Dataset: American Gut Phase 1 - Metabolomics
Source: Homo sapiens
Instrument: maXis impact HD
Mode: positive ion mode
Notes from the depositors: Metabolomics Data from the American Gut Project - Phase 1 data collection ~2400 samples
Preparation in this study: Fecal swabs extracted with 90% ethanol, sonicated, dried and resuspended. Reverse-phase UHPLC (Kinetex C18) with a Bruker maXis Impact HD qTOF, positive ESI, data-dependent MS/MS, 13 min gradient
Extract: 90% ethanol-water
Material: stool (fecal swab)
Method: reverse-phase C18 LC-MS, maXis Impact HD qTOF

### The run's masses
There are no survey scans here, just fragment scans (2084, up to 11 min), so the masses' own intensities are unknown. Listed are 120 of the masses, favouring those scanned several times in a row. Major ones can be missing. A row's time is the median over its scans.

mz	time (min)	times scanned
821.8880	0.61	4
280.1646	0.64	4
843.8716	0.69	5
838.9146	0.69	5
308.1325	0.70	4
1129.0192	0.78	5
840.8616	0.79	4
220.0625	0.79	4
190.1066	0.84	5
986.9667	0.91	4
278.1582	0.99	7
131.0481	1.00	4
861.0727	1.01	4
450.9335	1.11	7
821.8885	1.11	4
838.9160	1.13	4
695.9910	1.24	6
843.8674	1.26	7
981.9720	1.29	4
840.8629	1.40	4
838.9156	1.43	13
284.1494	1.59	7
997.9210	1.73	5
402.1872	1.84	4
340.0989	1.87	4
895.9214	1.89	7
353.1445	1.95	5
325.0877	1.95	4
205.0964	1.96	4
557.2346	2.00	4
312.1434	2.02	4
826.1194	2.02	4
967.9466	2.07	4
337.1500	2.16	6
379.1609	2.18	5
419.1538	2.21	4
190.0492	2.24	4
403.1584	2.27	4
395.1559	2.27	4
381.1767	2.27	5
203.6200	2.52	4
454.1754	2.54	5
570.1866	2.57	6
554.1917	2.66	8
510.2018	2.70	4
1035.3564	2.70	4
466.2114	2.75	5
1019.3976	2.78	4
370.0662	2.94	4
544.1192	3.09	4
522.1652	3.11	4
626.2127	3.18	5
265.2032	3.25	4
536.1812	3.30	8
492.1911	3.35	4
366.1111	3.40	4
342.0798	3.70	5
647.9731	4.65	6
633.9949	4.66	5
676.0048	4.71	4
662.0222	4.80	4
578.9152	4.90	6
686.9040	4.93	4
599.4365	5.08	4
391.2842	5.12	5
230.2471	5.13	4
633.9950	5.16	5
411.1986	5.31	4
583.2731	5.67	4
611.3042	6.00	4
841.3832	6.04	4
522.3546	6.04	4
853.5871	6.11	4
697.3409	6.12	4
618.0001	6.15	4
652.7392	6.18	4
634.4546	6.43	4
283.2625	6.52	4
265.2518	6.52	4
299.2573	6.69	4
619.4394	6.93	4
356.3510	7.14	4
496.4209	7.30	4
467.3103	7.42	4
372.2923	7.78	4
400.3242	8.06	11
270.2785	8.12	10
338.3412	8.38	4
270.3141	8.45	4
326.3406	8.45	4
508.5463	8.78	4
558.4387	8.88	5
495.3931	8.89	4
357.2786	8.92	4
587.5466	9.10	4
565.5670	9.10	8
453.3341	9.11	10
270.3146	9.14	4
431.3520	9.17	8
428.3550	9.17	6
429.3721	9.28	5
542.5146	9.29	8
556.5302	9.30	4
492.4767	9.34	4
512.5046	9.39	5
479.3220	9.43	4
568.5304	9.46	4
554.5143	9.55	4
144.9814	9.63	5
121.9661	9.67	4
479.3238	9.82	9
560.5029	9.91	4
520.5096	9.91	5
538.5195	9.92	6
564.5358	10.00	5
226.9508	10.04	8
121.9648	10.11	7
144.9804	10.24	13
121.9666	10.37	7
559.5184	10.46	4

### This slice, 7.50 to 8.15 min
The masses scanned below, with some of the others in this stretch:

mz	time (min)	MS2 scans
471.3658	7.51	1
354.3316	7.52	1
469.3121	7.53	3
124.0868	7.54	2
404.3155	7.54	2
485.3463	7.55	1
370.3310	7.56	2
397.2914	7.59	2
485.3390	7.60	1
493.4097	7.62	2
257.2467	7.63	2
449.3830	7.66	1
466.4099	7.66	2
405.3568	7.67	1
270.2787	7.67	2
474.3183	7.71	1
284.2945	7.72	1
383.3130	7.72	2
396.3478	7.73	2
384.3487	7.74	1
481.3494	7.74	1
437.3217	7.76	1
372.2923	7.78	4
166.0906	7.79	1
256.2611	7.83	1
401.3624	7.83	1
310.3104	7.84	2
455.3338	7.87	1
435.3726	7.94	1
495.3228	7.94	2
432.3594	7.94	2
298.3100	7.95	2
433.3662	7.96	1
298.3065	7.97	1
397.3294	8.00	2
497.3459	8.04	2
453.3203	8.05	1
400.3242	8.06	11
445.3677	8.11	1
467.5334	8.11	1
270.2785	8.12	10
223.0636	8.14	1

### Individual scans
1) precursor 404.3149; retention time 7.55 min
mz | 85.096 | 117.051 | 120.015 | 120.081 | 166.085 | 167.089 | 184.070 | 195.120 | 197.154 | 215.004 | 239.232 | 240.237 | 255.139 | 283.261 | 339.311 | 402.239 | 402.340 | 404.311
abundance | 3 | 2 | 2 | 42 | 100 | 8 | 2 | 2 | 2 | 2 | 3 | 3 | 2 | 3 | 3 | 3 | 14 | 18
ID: [M+H]+ of C25H41NO3; a weak lead is Phe-C16:0, CCCCCCCCCCCCCCCC(=O)NC(Cc1ccccc1)C(=O)O or something close to it. This scan alone may not settle the call.
Candidates for C25H41NO3 [M+H]+, with the chance of each:
0.36 Phe-C16:0, CCCCCCCCCCCCCCCC(=O)NC(Cc1ccccc1)C(=O)O
0.64 other
Assigned peaks:
m/z 404.311 C25H42NO3+ (precursor)
m/z 166.085 C9H12NO2+
m/z 120.081 C8H10N+

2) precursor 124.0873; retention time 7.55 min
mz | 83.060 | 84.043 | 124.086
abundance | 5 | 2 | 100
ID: Composition C6H10N3+; not identified further. Class: Diazines. This scan alone may not settle the call.
Assigned peaks:
m/z 124.086 C6H10N3+ (precursor)
m/z 83.060 C4H7N2+ loss of C2H3N

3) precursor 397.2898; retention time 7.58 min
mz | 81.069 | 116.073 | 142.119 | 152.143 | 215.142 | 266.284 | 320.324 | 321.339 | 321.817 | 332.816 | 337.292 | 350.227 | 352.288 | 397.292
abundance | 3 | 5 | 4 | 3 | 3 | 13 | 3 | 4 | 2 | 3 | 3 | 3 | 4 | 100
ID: Fragments with one fitting formula: 152.143 C10H18N+, 81.069 C6H9+.

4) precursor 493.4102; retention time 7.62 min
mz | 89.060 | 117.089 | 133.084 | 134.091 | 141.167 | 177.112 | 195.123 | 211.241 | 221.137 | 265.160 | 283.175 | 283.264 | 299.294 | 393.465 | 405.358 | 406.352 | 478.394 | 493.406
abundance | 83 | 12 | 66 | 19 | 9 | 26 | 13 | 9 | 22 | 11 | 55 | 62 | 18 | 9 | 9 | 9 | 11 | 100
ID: Composition C27H57O7+; not identified further. This scan alone may not settle the call.

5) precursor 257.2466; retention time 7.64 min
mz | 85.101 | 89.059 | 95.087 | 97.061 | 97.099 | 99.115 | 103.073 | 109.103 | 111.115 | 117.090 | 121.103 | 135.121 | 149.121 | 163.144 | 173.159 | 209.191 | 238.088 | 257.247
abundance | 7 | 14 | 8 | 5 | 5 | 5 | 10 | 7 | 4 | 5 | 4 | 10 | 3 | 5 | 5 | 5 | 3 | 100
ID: Composition C16H33O2+; not identified further.

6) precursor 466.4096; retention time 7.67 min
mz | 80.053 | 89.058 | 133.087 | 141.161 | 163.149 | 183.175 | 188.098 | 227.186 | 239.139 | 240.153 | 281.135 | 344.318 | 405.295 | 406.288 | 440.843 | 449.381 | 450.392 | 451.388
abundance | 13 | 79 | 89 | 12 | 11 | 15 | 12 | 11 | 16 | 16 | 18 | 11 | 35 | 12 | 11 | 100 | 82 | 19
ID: Composition C25H56NO6+; not identified further. This scan alone may not settle the call.

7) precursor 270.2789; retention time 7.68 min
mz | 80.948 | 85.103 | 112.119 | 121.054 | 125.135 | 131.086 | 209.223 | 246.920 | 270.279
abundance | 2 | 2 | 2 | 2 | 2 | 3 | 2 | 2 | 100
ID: Composition C17H36NO+; not identified further. This scan alone may not settle the call.

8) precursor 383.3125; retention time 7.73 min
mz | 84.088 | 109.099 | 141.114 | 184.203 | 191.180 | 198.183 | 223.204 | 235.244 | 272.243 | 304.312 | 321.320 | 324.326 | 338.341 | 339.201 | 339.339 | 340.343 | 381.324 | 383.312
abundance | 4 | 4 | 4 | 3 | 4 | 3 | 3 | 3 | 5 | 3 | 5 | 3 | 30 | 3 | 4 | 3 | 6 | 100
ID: Tentative composition C21H44NaO4+. Another ion of the same compound would help confirm this.

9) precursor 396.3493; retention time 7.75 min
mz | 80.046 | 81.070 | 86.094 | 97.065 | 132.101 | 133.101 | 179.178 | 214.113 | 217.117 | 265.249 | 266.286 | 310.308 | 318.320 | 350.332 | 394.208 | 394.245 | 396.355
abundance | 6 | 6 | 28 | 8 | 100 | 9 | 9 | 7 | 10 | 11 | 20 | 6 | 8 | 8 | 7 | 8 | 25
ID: C24H46NO3+; most likely C24H45NO3 as [M+H]+. No structure assigned. Class: Carboxylic acids and derivatives. This scan alone may not settle the call.
Assigned peaks:
m/z 310.308 C20H40NO+ loss of C4H6O2
m/z 179.178 C13H23+
m/z 133.101 C10H13+
m/z 132.101 C6H14NO2+
m/z 97.065 C6H9O+
m/z 81.070 C6H9+

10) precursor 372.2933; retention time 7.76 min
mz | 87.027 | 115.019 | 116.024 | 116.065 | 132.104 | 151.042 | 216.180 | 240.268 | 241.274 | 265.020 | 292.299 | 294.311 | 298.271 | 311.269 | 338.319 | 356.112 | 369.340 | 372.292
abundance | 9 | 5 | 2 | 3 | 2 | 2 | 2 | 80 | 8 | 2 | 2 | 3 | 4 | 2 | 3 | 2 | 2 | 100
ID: Candidate ion formulas, none certain: C21H42NO2S+, score 0.67. Top candidate: [M+H]+ of C21H41NO2S. Under C21H42NO2S+: assigned product ions: 298.271 C18H36NO2+, 240.268 C16H34N+, 87.027 C4H7S+.

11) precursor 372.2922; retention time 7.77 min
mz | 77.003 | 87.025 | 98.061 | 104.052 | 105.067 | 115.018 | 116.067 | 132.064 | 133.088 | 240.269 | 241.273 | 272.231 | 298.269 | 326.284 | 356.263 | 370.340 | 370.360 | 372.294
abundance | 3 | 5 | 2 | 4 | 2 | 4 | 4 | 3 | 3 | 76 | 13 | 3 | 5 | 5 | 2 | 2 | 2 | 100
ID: Candidate ion formulas, none certain: C21H42NO2S+, score 0.25.

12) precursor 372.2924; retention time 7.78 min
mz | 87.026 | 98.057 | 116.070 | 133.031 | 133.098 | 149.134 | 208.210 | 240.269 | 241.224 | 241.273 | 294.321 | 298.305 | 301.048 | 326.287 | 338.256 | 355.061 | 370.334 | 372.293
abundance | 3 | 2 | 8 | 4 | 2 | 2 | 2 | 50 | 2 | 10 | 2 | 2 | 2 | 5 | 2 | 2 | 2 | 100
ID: Candidate ion formulas, none certain: C21H42NO2S+, score 0.65. Top candidate: [M+H]+ of C21H41NO2S. Under C21H42NO2S+: assigned ions: 326.287 C20H40NS+, 240.269 C16H34N+, 133.031 C5H9O2S+, 116.070 C5H10NO2+, 87.026 C4H7S+.

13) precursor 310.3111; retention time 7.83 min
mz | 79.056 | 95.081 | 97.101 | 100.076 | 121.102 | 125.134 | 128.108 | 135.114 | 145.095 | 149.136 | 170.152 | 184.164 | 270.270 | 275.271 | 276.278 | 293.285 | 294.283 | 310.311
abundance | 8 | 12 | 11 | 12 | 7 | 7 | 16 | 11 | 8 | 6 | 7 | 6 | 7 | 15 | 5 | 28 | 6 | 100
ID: Tentative composition C20H40NO+.

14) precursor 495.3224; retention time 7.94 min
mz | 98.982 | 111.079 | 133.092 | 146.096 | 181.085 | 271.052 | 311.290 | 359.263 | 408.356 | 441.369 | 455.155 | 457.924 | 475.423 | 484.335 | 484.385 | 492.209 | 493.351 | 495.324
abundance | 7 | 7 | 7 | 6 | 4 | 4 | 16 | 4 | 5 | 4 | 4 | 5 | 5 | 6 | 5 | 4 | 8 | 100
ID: Fragments with one fitting formula: 146.096 C10H12N+.

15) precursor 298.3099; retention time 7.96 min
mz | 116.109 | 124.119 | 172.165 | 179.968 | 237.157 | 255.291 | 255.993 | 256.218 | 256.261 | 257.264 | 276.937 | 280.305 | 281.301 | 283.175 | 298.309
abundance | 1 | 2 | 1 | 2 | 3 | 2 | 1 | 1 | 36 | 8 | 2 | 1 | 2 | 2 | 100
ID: [M+H]+ of C19H39NO; a weak lead is N-ethylheptadecanamide, CCCCCCCCCCCCCCCCC(=O)NCC or something close to it. Class: Fatty Acyls. This scan alone may not settle the call.
Assigned peaks:
m/z 298.309 C19H40NO+ (precursor)
m/z 256.261 C16H34NO+ loss of C3H6

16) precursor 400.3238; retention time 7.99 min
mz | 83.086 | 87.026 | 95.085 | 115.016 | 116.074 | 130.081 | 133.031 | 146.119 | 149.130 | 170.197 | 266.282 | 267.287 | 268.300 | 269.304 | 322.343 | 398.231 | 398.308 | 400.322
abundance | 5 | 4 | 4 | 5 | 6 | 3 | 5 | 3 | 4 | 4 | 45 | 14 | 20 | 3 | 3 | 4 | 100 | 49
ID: Tentative composition C23H46NO2S+.

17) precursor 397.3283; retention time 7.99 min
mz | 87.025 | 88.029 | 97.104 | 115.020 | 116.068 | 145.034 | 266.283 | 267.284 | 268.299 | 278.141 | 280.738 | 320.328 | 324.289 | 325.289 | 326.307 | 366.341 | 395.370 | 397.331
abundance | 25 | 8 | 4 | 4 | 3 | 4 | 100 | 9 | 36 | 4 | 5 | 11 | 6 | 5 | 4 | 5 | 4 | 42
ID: Composition C22H46NaO4+; not identified further. Another ion of the same compound would help confirm this.

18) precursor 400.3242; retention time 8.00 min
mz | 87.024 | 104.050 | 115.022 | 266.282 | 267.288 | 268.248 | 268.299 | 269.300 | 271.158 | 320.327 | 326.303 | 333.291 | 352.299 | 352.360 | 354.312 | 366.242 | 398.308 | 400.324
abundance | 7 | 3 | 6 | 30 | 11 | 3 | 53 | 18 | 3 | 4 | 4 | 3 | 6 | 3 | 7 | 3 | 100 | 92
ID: Tentative composition C23H46NO2S+.

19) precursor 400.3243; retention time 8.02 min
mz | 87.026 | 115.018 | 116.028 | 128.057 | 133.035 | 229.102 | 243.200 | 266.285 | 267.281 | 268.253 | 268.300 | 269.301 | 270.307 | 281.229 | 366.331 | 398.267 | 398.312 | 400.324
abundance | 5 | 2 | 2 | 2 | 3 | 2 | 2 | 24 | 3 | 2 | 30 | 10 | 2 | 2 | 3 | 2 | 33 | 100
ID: Tentative composition C23H46NO2S+. This scan alone may not settle the call.

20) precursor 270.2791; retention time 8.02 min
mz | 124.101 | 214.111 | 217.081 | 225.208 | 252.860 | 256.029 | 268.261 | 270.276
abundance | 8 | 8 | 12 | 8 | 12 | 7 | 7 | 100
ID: Composition C17H36NO+; not identified further. This scan alone may not settle the call.

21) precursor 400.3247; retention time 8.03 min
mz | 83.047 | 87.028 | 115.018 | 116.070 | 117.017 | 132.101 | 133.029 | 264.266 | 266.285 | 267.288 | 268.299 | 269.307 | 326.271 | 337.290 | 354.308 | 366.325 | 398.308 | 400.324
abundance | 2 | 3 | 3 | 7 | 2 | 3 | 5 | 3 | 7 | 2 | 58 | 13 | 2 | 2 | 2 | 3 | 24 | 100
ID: Tentative composition C23H46NO2S+.
Assigned peaks:
m/z 400.324 C23H46NO2S+ (precursor)
m/z 268.299 C18H38N+
m/z 264.266 C18H34N+
m/z 132.101 C6H14NO2+
m/z 116.070 C5H10NO2+

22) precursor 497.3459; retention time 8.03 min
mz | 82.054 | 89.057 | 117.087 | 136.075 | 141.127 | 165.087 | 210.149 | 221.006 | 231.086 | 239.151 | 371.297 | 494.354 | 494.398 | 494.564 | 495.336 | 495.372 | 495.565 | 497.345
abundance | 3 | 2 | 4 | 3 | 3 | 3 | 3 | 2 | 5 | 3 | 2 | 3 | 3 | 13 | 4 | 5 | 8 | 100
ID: Tentative composition C28H49O7+. This scan alone may not settle the call.

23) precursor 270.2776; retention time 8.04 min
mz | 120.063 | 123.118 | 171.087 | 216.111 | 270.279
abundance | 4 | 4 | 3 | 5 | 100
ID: Composition C17H36NO+; not identified further. This scan alone may not settle the call.

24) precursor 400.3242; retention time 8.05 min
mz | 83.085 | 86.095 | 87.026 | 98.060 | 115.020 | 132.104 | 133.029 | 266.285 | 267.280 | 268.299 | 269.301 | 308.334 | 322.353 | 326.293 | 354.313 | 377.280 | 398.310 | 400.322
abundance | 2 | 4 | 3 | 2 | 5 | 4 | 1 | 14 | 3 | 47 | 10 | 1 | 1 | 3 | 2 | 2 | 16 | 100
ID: C23H46NO2S+; most likely C23H45NO2S as [M+H]+. No structure assigned. This scan alone may not settle the call.
Assigned peaks:
m/z 400.322 C23H46NO2S+ (precursor)
m/z 268.299 C18H38N+
m/z 115.020 C5H7OS+
m/z 87.026 C4H7S+
m/z 86.095 C5H12N+
m/z 83.085 C6H11+

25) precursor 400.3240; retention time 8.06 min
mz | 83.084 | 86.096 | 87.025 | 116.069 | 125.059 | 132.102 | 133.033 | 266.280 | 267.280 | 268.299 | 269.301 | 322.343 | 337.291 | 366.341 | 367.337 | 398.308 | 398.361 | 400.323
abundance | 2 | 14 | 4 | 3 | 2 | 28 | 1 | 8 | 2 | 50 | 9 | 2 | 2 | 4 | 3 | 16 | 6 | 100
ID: [M+H]+ of C23H45NO2S; a weak lead is 4-methylsulfanyl-2-[[(Z)-octadec-9-enyl]amino]butanoic acid, CCCCCCCCC=CCCCCCCCCNC(CCSC)C(=O)O or something close to it.
Candidates for C23H45NO2S [M+H]+, with the chance of each:
0.31 4-methylsulfanyl-2-[[(Z)-octadec-9-enyl]amino]butanoic acid, CCCCCCCCC=CCCCCCCCCNC(CCSC)C(=O)O
0.69 other
Assigned peaks:
m/z 400.323 C23H46NO2S+ (precursor)
m/z 268.299 C18H38N+
m/z 132.102 C6H14NO2+
m/z 125.059 C7H9O2+
m/z 86.096 C5H12N+
m/z 83.084 C6H11+

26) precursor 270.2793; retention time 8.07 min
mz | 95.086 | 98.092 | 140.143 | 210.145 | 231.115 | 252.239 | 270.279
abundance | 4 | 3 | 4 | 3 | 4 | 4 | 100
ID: Tentative composition C17H36NO+.

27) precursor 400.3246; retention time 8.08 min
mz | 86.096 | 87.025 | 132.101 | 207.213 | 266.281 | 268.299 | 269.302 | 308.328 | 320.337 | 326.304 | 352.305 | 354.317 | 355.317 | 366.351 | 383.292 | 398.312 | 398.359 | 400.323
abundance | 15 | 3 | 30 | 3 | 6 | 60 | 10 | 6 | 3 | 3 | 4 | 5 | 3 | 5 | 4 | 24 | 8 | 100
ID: [M+H]+ of C23H45NO2S; a weak lead is 4-methylsulfanyl-2-[[(Z)-octadec-9-enyl]amino]butanoic acid, CCCCCCCCC=CCCCCCCCCNC(CCSC)C(=O)O or something close to it.
Candidates for C23H45NO2S [M+H]+, with the chance of each:
0.30 4-methylsulfanyl-2-[[(Z)-octadec-9-enyl]amino]butanoic acid, CCCCCCCCC=CCCCCCCCCNC(CCSC)C(=O)O
0.70 other
Assigned peaks:
m/z 400.323 C23H46NO2S+ (precursor)
m/z 354.317 C22H44NS+ loss of CH2O2
m/z 326.304 C20H40NO2+ loss of C3H6S
m/z 308.328 C21H42N+ loss of C2H4O2S
m/z 268.299 C18H38N+
m/z 132.101 C6H14NO2+
m/z 86.096 C5H12N+

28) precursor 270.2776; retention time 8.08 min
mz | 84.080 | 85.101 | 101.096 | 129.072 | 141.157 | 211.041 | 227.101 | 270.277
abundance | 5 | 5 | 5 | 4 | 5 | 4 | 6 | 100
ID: Composition C17H36NO+; not identified further. This scan alone may not settle the call.

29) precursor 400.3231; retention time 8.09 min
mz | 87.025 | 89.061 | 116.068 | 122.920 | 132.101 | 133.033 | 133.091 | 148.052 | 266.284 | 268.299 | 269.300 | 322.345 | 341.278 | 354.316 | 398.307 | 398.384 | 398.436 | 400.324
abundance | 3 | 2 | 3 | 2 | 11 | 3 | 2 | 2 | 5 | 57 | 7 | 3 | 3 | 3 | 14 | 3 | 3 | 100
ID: C23H46NO2S+; most likely C23H45NO2S as [M+H]+. No structure assigned. This scan alone may not settle the call.
Assigned peaks:
m/z 400.324 C23H46NO2S+ (precursor)
m/z 354.316 C22H44NS+ loss of CH2O2
m/z 322.345 C22H44N+ loss of CH2O2S
m/z 268.299 C18H38N+
m/z 266.284 C18H36N+
m/z 132.101 C6H14NO2+
m/z 87.025 C4H7S+

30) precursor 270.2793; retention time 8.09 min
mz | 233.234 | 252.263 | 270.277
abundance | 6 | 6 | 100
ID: Composition C17H36NO+; not identified further. This scan alone may not settle the call.

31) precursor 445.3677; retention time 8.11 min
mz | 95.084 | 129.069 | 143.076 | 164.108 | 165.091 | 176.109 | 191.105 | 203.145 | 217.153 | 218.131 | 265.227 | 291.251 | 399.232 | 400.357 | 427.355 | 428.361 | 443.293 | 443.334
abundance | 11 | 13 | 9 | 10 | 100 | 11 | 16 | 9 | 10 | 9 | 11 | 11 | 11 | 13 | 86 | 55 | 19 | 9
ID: Composition C29H49O3+; not identified further.
Assigned peaks:
m/z 428.361 C29H48O2+•
m/z 427.355 C29H47O2+ loss of H2O
m/z 191.105 C12H15O2+
m/z 165.091 C10H13O2+
m/z 129.069 C10H9+
m/z 95.084 C7H11+

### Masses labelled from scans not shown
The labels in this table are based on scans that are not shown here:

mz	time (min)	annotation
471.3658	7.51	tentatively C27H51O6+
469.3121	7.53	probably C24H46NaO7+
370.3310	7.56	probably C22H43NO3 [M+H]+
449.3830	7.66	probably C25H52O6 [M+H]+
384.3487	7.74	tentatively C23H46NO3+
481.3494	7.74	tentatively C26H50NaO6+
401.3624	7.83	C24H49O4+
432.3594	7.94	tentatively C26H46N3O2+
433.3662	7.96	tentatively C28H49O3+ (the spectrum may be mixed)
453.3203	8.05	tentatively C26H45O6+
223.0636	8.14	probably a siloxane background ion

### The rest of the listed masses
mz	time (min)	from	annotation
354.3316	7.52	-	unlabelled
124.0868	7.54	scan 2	probably C6H10N3+
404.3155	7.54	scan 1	tentatively Phe-C16:0 or an isomer, C25H41NO3 [M+H]+
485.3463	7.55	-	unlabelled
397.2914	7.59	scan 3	unlabelled
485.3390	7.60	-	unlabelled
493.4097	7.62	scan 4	probably C27H57O7+
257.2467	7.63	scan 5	probably C16H33O2+
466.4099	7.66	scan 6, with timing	probably [M+NH4]+ of the molecule that gives 449.3830 (C25H52O6)
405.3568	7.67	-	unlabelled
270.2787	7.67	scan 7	probably C17H36NO+
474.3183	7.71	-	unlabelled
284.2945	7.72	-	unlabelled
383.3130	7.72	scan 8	tentatively C21H44NaO4+
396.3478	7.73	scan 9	probably C24H45NO3 [M+H]+
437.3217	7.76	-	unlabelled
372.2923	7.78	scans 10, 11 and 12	unlabelled
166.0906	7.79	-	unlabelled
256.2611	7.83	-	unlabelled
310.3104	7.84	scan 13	tentatively C20H40NO+
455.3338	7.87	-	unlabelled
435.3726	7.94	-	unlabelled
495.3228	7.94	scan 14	unlabelled
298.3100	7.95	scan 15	tentatively N-ethylheptadecanamide or an isomer, C19H39NO [M+H]+, usually a lab contaminant
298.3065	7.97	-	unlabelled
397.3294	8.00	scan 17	probably C22H46NaO4+
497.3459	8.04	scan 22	tentatively C28H49O7+
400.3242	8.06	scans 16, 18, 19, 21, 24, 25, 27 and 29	tentatively 4-methylsulfanyl-2-[[(Z)-octadec-9-enyl]amino]butanoic acid or an isomer, C23H45NO2S [M+H]+
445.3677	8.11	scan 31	C29H49O3+
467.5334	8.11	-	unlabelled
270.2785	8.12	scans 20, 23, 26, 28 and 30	probably C17H36NO+

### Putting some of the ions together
- At 7.66 min, 2 masses probably come from one molecule, C25H52O6: 449.3830 [M+H]+ and 466.4099 [M+NH4]+.